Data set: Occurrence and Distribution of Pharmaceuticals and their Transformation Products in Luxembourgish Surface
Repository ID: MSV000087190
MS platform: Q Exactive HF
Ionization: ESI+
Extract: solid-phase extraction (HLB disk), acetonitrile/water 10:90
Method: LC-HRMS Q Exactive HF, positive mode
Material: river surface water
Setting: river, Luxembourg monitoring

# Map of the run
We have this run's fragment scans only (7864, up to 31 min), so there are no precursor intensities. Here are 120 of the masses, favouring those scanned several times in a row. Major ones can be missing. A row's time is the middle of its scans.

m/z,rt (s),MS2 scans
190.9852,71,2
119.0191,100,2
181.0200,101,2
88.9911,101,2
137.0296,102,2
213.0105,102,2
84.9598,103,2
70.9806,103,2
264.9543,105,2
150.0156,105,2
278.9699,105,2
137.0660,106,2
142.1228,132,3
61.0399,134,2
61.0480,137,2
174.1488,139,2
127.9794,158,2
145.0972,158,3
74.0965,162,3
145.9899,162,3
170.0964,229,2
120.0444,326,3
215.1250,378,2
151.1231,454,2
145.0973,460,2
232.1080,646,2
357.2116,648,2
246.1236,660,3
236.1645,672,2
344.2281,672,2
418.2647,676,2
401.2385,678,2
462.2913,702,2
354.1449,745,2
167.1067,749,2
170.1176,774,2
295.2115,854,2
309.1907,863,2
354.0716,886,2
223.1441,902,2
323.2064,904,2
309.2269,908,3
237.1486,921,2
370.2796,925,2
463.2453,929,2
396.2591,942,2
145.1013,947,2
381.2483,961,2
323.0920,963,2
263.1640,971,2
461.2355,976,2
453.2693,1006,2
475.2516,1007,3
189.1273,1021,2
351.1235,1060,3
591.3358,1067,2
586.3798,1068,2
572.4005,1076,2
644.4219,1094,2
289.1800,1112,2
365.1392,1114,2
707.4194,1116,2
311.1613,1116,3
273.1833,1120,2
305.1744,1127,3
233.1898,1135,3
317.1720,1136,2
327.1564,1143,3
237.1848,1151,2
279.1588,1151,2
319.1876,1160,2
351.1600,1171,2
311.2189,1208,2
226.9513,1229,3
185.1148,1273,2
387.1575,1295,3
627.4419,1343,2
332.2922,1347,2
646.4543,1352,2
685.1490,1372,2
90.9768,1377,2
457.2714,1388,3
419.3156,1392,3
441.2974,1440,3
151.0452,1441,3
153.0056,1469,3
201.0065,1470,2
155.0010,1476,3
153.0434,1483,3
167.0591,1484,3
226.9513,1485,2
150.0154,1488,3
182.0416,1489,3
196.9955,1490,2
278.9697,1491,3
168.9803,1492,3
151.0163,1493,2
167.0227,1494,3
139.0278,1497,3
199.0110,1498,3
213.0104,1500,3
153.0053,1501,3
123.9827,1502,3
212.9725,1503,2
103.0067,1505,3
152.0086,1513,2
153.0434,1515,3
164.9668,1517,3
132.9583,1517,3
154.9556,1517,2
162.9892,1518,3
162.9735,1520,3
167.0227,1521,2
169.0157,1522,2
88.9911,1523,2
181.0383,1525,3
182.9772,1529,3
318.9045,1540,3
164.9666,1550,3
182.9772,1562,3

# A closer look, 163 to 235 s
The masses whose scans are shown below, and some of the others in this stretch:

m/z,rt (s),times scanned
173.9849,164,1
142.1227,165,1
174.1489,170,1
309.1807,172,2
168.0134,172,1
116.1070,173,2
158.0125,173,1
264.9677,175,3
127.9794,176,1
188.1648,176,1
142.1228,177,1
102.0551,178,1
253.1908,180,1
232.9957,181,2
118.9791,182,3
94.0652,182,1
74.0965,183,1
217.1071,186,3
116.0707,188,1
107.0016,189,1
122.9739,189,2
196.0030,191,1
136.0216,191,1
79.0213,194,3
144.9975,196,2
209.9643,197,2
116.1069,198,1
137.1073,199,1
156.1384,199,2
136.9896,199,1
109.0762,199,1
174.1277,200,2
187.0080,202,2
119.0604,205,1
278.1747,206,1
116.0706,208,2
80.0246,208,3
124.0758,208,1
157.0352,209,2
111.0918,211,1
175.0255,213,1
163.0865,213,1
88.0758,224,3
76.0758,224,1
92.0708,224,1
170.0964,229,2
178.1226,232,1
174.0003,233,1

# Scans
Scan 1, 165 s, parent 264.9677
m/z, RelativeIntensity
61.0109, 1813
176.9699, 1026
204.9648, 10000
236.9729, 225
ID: Reads as inorganic or metal-containing ion. (p = 0.80)

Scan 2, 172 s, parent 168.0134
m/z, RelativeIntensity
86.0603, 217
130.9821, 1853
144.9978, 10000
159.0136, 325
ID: Reads as inorganic or metal-containing ion. This scan alone may not settle the call. (p = 0.78)

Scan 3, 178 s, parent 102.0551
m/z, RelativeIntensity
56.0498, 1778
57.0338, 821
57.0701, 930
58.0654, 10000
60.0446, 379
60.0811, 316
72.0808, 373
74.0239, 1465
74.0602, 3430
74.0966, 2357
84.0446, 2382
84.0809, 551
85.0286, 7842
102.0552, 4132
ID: C4H8NO2+; most likely C4H7NO2 as [M+H]+. No structure assigned. (p = 0.83).
Chance of each structure for C4H7NO2 [M+H]+: Homoserine lactone, NC1CCOC1=O 0.13 | 4-aminooxolan-2-one, NC1COC(=O)C1 0.04 | Acetoacetamide, CC(=O)CC(N)=O 0.03 | 5-aminooxolan-2-one, NC1CCC(=O)O1 0.03 | other 0.77
Assigned peaks: m/z 102.0552 precursor | m/z 85.0286 C4H5O2+ (NH3 lost) | m/z 84.0446 C4H6NO+ (H2O lost) | m/z 74.0602 C3H8NO+ (CO lost) | m/z 74.0239 C2H4NO2+ (C2H4 lost) | m/z 58.0654 C3H8N+ (CO2 lost) | m/z 57.0338 C3H5O+ (CH3NO lost) | m/z 56.0498 C3H6N+ (CH2O2 lost)

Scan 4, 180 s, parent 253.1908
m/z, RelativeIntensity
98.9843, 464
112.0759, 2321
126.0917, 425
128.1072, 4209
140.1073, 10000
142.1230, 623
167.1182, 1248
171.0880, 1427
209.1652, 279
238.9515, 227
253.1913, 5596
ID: Ion formula C14H25N2O2+; adduct and structure open. (p = 1.00).
Assigned peaks: m/z 253.1913 precursor | m/z 167.1182 C9H15N2O+ (C5H10O lost) | m/z 142.1230 C8H16NO+ (C6H9NO lost) | m/z 140.1073 C8H14NO+ (C6H11NO lost) | m/z 128.1072 C7H14NO+ (C7H11NO lost) | m/z 126.0917 C7H12NO+ (C7H13NO lost) | m/z 112.0759 C6H10NO+ (C8H15NO lost)

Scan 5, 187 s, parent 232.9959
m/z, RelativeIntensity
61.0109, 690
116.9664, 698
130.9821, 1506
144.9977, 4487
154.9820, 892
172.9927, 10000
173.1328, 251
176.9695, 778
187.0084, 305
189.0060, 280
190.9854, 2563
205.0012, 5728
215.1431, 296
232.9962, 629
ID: Precursor loses CO to 205.0012, C2H2O to 190.9854.

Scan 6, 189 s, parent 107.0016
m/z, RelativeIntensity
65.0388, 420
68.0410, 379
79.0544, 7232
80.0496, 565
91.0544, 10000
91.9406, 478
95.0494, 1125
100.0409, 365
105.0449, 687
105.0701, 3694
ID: Unassigned.

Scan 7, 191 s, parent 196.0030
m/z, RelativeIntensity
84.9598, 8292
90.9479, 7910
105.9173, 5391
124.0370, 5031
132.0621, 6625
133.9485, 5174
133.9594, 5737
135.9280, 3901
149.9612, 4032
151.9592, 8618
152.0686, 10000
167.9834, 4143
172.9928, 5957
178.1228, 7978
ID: Reads as inorganic or metal-containing ion. This scan alone may not settle the call. (p = 0.78)

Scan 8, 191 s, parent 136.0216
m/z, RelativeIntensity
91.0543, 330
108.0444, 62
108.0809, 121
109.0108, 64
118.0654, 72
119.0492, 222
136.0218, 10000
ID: Best ion formula, uncertain: C7H6NS+.

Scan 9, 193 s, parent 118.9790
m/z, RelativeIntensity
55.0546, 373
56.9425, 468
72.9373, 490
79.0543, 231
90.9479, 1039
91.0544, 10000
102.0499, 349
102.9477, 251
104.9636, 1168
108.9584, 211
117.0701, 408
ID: Precursor loses C2H4 to 90.9479.

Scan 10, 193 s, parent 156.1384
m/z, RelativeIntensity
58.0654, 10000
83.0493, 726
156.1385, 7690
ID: [M+H]+ of C9H17NO; a weak lead is Triacetonamine, CC1(C)CC(=O)CC(C)(C)N1 or something close to it. (p = 0.67).
Chance of each structure for C9H17NO [M+H]+: Triacetonamine, CC1(C)CC(=O)CC(C)(C)N1 0.42 | other 0.58
Assigned peaks: m/z 156.1385 precursor | m/z 83.0493 C5H7O+ (C4H11N lost) | m/z 58.0654 C3H8N+ (C6H10O lost)

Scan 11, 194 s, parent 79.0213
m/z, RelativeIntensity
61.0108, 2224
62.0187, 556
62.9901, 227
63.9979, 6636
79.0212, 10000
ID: Best structure, with high confidence: Dimethyl sulfoxide, C[S+](C)[O-] (C2H6OS, [M+H]+). (p = 0.90).
Chance of each structure for C2H6OS [M+H]+: Dimethyl sulfoxide, C[S+](C)[O-] 0.90 | other 0.10
Assigned peaks: m/z 79.0212 precursor | m/z 61.0108 C2H5S+ (H2O lost)

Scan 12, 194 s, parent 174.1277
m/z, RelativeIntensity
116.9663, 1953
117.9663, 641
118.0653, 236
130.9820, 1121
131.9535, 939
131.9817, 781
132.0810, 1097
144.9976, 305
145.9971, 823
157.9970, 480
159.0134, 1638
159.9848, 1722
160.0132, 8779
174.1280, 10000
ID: Best ion formula, uncertain: C12H16N+. Another ion of the same compound would help confirm this. Some main peaks are unassigned, so the spectrum may be mixed.

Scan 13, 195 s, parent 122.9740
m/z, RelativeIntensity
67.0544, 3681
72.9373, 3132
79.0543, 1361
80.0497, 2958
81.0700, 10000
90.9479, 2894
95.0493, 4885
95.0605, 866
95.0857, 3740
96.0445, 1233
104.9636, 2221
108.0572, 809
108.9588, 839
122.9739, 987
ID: Precursor loses H2O to 104.9636, CH4O to 90.9479.

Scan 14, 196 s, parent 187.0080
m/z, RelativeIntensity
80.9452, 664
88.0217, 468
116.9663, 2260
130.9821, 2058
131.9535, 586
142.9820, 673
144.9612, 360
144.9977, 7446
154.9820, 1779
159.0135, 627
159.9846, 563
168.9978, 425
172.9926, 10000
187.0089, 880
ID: Precursor loses CH4O to 154.9820, C2H2O to 144.9977.

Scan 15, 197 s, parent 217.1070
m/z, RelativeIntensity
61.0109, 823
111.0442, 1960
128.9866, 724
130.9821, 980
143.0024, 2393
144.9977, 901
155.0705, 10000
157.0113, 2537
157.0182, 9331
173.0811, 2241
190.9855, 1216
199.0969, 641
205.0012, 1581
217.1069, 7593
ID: Ion formula C10H17O5+; adduct and structure open. This scan alone may not settle the call.

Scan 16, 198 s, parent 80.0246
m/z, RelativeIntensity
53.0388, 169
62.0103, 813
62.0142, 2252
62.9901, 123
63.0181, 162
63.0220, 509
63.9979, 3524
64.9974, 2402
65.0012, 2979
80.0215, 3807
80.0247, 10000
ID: Ion formula C2H7OS+; adduct and structure open. What was isolated is the M+1 isotope of that ion.

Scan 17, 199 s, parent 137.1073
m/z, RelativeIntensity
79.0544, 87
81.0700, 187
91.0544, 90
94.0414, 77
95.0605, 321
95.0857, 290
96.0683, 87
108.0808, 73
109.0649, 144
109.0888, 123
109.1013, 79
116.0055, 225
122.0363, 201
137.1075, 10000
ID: C8H13N2+; most likely C8H12N2 as [M+H]+. No structure assigned. (p = 0.81).
Assigned peaks: m/z 137.1075 precursor | m/z 108.0808 C7H10N+ (CH3N lost) | m/z 95.0857 C7H11+ (CH2N2 lost) | m/z 95.0605 C5H7N2+ (C3H6 lost) | m/z 91.0544 C7H7+ (CH6N2 lost) | m/z 81.0700 C6H9+ (C2H4N2 lost) | m/z 79.0544 C6H7+ (C2H6N2 lost)

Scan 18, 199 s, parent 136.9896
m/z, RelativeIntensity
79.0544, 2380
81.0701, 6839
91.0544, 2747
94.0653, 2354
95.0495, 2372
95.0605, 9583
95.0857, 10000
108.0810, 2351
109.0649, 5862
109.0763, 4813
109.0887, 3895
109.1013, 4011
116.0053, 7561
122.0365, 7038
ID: Not annotated.

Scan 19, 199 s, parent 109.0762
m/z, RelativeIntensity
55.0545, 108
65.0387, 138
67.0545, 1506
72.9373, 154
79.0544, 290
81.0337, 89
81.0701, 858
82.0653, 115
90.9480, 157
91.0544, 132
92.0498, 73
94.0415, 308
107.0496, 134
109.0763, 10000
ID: Ion formula C6H9N2+; adduct and structure open.

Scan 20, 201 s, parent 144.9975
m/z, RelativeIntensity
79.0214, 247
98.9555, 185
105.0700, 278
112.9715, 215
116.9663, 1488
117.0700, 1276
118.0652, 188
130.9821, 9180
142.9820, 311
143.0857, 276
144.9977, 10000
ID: Reads as inorganic or metal-containing ion. (p = 0.80)

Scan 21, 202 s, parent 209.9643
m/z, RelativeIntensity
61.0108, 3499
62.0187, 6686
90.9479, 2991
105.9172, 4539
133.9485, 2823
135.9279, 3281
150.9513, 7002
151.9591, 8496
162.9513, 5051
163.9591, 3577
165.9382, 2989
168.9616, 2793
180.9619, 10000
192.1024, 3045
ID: Reads as inorganic or metal-containing ion. (p = 0.80)

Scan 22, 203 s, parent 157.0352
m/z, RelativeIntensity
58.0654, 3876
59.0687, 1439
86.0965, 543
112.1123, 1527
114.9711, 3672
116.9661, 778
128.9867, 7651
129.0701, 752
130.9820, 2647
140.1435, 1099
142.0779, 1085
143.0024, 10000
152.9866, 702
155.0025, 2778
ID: Best ion formula, uncertain: C4H13O2S2+. Another ion of the same compound would help confirm this.

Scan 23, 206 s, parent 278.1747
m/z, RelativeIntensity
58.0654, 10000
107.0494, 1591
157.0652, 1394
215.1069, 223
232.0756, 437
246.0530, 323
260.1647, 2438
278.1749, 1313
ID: C16H24NO3+; most likely C16H23NO3 as [M+H]+. No structure assigned. (p = 0.95).
Chance of each structure for C16H23NO3 [M+H]+: CN(C)CC(c1ccc(O)cc1)C1(O)CCC(=O)CC1 (in silico) 0.11 | COc1cccc(C2(O)CCC(=O)CC2CN(C)C)c1 0.04 | other 0.85
Assigned peaks: m/z 278.1749 precursor | m/z 260.1647 C16H22NO2+ (H2O lost) | m/z 107.0494 C7H7O+ (C9H17NO2 lost) | m/z 58.0654 C3H8N+

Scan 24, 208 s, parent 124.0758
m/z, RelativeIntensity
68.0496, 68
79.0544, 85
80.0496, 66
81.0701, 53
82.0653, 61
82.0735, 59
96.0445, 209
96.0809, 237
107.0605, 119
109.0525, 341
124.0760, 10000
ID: Ion formula C7H10NO+; adduct and structure open. (p = 0.99).
Assigned peaks: m/z 124.0760 precursor | m/z 109.0525 C6H7NO+• | m/z 96.0809 C6H10N+ (CO lost) | m/z 96.0445 C5H6NO+ (C2H4 lost) | m/z 82.0653 C5H8N+ (C2H2O lost) | m/z 81.0701 C6H9+ (HNCO lost) | m/z 80.0496 C5H6N+ (C2H4O lost) | m/z 79.0544 C6H7+ (CH3NO lost) | m/z 68.0496 C4H6N+ (C3H4O lost)

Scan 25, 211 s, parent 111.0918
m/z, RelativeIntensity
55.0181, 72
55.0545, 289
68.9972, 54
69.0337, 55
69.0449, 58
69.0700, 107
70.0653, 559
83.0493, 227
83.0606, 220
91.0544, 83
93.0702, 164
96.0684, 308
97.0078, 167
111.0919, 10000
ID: Ion formula C6H11N2+; adduct and structure open. (p = 1.00).
Assigned peaks: m/z 111.0919 precursor | m/z 83.0606 C4H7N2+ (C2H4 lost) | m/z 70.0653 C4H8N+ (C2H3N lost) | m/z 69.0700 C5H9+ (CH2N2 lost) | m/z 69.0449 C3H5N2+ (C3H6 lost) | m/z 55.0545 C4H7+ (C2H4N2 lost)

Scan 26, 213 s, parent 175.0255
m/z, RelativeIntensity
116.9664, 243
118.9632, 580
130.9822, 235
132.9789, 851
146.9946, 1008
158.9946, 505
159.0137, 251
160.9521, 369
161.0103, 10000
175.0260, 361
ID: Likely calcium adduct ion: CaC3H12O4Na+. (p = 0.62)

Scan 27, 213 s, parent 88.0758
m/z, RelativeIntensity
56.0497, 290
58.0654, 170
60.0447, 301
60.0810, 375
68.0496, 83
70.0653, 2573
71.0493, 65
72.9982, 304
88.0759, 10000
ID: Ion formula C4H10NO+; adduct and structure open. This scan alone may not settle the call. (p = 0.96).
Assigned peaks: m/z 88.0759 precursor | m/z 70.0653 C4H8N+ (H2O lost) | m/z 60.0810 C3H10N+ (CO lost) | m/z 60.0447 C2H6NO+ (C2H4 lost) | m/z 58.0654 C3H8N+ (CH2O lost) | m/z 56.0497 C3H6N+ (CH4O lost)

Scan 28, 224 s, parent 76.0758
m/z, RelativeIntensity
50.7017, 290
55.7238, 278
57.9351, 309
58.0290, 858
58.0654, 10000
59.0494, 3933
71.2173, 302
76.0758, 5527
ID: C3H10NO+; most likely C3H9NO as [M+H]+. No structure assigned. (p = 0.98). Likely class: Organonitrogen compounds.
Chance of each structure for C3H9NO [M+H]+: Alaninol, CC(N)CO 0.34 | 3-Amino-1-propanol, NCCCO 0.06 | 1-Amino-2-propanol, CC(O)CN 0.04 | other 0.56
Assigned peaks: m/z 76.0758 precursor | m/z 59.0494 C3H7O+ (NH3 lost) | m/z 58.0654 C3H8N+ (H2O lost)

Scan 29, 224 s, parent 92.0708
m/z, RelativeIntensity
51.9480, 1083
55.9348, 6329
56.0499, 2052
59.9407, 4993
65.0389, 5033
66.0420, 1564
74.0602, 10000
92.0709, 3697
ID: C3H10NO2+; most likely C3H9NO2 as [M+H]+. No structure assigned.

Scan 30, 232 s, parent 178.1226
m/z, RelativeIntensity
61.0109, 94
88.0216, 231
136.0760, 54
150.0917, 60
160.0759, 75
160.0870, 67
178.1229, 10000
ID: Best ion formula, uncertain: C11H16NO+.

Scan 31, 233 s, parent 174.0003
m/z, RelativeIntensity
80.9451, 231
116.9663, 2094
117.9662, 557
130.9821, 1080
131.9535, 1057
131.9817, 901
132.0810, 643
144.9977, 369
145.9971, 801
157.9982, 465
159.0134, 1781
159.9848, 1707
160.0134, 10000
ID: Precursor loses C3H6 to 131.9535.

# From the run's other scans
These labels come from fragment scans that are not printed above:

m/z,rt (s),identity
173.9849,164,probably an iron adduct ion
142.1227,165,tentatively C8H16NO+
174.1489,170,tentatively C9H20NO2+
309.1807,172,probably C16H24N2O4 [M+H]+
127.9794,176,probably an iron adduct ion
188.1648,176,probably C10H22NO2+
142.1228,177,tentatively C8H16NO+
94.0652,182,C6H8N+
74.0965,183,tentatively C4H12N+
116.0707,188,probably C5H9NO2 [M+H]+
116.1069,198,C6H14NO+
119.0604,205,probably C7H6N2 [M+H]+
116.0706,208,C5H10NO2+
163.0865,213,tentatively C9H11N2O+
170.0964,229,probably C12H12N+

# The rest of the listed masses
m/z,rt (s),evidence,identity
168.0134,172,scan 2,probably an inorganic or metal-containing ion
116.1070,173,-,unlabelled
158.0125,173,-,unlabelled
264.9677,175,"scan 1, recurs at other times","probably an inorganic or metal-containing ion (perhaps background, or a peak's tail)"
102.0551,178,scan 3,probably C4H7NO2 [M+H]+
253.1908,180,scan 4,C14H25N2O2+
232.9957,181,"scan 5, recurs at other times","unlabelled (perhaps background, or a peak's tail)"
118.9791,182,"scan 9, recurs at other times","unlabelled (perhaps background, or a peak's tail)"
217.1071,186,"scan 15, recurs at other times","probably C10H17O5+ (perhaps background, or a peak's tail)"
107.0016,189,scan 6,unlabelled
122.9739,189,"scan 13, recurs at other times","unlabelled (perhaps background, or a peak's tail)"
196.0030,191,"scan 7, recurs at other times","probably an inorganic or metal-containing ion (perhaps background, or a peak's tail)"
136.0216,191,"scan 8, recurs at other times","tentatively C7H6NS+ (perhaps background, or a peak's tail)"
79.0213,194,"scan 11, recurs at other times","Dimethyl sulfoxide, C2H6OS [M+H]+, usually a lab contaminant (perhaps background, or a peak's tail)"
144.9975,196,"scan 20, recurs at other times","probably an inorganic or metal-containing ion (perhaps background, or a peak's tail)"
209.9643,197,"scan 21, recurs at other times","probably an inorganic or metal-containing ion (perhaps background, or a peak's tail)"
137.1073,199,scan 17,probably C8H12N2 [M+H]+
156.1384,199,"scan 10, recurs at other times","tentatively Triacetonamine or an isomer, C9H17NO [M+H]+, usually a lab contaminant (perhaps background, or a peak's tail)"
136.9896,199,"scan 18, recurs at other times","unlabelled (perhaps background, or a peak's tail)"
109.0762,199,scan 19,probably C6H9N2+
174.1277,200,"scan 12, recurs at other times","tentatively C12H16N+ (the spectrum may be mixed) (perhaps background, or a peak's tail)"
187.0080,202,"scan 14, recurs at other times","unlabelled (perhaps background, or a peak's tail)"
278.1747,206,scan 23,probably C16H23NO3 [M+H]+
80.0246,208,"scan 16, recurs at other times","perhaps an isotope peak of C2H7OS+ (perhaps background, or a peak's tail)"
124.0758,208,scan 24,C7H10NO+
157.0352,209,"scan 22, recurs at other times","tentatively C4H13O2S2+ (perhaps background, or a peak's tail)"
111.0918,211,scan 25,C6H11N2+
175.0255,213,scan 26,probably a calcium adduct ion
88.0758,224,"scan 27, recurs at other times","probably C4H10NO+ (perhaps background, or a peak's tail)"
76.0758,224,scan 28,probably C3H9NO [M+H]+
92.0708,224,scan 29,probably C3H9NO2 [M+H]+
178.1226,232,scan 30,tentatively C11H16NO+
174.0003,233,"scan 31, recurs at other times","unlabelled (perhaps background, or a peak's tail)"